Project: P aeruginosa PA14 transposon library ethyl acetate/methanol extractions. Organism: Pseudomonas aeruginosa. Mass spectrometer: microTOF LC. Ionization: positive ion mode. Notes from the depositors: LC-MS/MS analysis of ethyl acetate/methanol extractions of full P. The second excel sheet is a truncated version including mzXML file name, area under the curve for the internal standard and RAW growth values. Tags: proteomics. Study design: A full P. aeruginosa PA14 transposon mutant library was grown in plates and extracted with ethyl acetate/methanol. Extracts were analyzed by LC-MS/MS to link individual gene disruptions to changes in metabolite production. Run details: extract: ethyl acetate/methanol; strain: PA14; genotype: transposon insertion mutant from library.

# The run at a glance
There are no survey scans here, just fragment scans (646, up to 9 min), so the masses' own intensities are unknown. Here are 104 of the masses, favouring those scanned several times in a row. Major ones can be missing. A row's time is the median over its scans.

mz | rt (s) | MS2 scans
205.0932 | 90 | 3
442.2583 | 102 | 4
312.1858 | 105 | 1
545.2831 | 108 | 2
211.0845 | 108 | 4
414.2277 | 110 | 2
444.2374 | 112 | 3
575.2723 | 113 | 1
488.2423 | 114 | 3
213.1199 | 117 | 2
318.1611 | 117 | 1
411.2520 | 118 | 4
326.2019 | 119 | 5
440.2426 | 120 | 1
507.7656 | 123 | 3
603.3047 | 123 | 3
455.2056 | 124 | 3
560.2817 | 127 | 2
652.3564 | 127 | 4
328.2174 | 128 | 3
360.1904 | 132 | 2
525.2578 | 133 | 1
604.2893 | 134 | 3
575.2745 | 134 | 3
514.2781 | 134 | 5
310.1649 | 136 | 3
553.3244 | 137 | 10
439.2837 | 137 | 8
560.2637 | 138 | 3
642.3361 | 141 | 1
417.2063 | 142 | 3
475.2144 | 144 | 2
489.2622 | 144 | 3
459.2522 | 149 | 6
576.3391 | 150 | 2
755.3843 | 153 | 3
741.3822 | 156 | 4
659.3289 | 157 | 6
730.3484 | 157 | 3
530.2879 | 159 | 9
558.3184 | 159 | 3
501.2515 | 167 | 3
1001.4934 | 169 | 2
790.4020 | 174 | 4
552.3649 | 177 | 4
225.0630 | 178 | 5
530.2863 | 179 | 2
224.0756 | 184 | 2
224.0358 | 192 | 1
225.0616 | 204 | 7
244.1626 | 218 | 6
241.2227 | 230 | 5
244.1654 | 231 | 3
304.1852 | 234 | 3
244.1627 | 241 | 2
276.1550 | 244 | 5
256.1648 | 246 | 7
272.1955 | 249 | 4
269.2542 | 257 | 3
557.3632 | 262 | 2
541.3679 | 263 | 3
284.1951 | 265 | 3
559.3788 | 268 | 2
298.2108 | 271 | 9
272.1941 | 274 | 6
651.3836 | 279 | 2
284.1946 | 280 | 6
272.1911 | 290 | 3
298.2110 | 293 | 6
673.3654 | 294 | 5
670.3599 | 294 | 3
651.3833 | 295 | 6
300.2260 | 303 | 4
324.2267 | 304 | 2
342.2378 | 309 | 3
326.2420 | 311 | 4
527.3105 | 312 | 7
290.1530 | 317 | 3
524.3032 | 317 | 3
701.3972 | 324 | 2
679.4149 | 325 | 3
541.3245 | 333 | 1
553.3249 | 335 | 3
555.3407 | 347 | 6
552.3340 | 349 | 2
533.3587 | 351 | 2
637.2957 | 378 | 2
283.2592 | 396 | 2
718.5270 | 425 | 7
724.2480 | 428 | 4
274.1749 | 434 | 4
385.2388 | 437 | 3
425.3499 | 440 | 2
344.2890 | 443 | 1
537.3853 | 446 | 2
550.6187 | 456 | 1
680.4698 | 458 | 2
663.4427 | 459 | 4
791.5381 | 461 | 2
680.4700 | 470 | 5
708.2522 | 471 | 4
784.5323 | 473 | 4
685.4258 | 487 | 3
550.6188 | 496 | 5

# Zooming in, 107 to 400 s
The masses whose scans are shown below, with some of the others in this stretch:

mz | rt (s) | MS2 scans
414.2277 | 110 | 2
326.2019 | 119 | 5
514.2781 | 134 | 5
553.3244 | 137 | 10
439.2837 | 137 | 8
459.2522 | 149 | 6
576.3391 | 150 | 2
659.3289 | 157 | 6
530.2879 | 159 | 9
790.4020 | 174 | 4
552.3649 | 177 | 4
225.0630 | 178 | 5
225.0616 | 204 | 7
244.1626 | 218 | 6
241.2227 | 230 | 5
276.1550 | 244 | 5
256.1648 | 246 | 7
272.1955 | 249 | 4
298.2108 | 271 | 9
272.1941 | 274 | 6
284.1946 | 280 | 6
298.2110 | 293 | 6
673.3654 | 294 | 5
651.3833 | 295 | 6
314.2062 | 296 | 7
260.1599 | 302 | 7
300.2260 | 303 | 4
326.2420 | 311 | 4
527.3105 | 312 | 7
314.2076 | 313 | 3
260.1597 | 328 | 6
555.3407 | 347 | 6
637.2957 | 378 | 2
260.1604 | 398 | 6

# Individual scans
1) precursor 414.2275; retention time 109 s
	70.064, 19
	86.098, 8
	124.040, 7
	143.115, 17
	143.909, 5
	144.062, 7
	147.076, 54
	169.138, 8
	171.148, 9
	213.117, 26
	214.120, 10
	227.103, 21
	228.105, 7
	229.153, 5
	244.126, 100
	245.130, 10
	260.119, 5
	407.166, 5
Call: Best ion formula, uncertain: C24H32NO5+. This ion alone may not settle the call. Much of the strong signal is not assigned to this ion.

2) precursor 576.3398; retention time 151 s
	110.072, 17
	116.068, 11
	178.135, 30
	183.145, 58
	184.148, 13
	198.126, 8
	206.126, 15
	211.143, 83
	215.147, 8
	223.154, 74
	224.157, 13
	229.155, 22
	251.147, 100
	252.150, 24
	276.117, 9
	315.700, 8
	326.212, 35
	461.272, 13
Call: Best ion formula, uncertain: C29H46N5O7+. This ion alone may not settle the call. (p = 0.67).
Peak assignments:
m/z 110.072 C5H8N3+
m/z 178.135 C10H16N3+
m/z 198.126 C14H16N+
m/z 211.143 C11H19N2O2+
m/z 229.155 C11H21N2O3+
m/z 276.117 C10H18N3O6+
m/z 326.212 C21H28NO2+
m/z 461.272 C24H37N4O5+

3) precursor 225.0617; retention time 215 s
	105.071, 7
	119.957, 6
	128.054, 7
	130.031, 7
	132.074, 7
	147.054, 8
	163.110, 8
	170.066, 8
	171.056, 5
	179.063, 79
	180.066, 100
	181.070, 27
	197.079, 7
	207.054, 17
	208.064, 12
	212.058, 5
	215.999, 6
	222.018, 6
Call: Best ion formula, uncertain: C8H9N4O4+.

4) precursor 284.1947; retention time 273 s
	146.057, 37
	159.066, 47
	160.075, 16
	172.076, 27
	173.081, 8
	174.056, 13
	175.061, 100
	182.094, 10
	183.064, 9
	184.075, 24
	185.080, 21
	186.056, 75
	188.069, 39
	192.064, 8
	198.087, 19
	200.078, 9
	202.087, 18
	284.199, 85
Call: Reads as calcium adduct ion (CaC13H30N3O+). (p = 0.91)

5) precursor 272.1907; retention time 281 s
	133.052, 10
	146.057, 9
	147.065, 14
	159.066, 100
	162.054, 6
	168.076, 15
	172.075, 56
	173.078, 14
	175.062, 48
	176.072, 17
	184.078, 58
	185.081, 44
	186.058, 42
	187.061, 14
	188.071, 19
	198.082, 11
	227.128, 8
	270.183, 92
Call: Reads as magnesium adduct ion (MgC13H27N3Na+). (p = 0.73)

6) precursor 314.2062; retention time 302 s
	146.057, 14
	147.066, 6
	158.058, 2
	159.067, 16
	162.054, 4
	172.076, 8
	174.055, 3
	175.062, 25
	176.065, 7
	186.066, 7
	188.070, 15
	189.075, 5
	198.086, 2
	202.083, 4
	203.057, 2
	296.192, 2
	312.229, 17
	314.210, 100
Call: Reads as magnesium adduct ion (MgC16H33NOCl+). (p = 0.64)

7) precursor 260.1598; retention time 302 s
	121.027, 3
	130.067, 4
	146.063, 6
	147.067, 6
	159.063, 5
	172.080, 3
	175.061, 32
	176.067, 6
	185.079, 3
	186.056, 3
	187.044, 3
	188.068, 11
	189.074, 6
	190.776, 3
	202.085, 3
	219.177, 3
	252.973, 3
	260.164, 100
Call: Reads as calcium adduct ion (CaC14H24N2+). (p = 0.55)

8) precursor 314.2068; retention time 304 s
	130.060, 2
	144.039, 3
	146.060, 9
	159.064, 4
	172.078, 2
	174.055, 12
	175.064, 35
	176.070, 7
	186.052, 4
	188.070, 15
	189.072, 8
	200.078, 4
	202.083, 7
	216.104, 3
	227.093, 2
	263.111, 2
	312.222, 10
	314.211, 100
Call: Reads as magnesium adduct ion (MgC16H33NOCl+). (p = 0.64)

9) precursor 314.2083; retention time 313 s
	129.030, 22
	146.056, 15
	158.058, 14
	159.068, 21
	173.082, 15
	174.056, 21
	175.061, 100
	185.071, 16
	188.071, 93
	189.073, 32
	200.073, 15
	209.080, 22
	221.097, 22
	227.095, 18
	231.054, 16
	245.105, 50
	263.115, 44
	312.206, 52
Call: Best ion formula, uncertain: C20H28NO2+.

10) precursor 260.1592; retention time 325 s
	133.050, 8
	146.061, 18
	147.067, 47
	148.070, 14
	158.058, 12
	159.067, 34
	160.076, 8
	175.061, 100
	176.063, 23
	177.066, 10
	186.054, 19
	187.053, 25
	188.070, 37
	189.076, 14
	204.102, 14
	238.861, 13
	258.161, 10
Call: Reads as calcium adduct ion (CaC14H24N2+). (p = 0.55)

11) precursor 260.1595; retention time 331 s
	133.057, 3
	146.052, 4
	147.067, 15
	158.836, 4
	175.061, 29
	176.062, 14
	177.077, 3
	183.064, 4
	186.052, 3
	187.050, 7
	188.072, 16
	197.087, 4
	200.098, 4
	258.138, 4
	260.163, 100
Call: Reads as calcium adduct ion (CaC14H24N2+). (p = 0.55)

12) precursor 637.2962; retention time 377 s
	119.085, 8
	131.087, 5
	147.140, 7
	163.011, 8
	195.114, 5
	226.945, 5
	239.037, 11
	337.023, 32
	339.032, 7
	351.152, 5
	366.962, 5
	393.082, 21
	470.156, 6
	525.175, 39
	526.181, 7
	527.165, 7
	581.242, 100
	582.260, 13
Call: [M+Na]+ of C23H46N6O13; a weak lead is Neomycin, NCC1OC(OC2C(CO)OC(OC3C(O)C(N)CC(N)C3OC3OC(CN)C(O)C(O)C3N)C2O)C(N)C(O)C1O or something close to it. (p = 0.56).
Peak assignments:
m/z 119.085 C9H11+
m/z 131.087 C10H11+
m/z 525.175 C15H30N6NaO13+
m/z 581.242 C19H38N6NaO13+ (C4H8 lost)

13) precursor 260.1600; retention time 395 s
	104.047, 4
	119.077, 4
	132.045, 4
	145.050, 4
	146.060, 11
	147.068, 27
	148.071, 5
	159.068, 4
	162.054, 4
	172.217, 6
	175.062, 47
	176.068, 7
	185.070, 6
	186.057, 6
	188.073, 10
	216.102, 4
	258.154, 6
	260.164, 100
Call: Reads as calcium adduct ion (CaC14H24N2+). (p = 0.55)

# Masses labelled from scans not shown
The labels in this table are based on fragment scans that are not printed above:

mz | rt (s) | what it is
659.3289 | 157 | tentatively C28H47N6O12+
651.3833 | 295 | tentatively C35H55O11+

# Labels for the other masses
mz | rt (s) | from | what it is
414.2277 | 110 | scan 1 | tentatively C24H32NO5+ (the spectrum may be mixed)
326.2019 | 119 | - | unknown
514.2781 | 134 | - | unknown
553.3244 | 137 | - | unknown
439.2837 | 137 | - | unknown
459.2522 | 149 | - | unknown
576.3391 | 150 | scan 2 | tentatively C29H46N5O7+
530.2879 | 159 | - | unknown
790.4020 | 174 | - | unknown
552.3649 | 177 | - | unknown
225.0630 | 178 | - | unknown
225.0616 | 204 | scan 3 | tentatively C8H9N4O4+
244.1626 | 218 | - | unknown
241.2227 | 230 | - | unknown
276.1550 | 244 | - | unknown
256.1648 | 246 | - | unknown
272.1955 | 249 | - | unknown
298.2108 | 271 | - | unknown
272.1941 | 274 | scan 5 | probably a magnesium adduct ion
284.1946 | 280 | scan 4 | probably a calcium adduct ion
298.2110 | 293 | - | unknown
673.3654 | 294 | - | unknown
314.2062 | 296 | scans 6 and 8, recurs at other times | probably a magnesium adduct ion (perhaps background, or a peak's tail)
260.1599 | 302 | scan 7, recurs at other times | probably a calcium adduct ion (perhaps background, or a peak's tail)
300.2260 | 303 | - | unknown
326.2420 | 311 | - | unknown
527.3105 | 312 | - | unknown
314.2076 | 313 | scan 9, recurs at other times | tentatively C20H28NO2+ (perhaps background, or a peak's tail)
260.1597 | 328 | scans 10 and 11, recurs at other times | probably a calcium adduct ion (perhaps background, or a peak's tail)
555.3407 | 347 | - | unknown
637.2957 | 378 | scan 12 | tentatively Neomycin or an isomer, C23H46N6O13 [M+Na]+
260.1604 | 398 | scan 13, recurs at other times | probably a calcium adduct ion (perhaps background, or a peak's tail)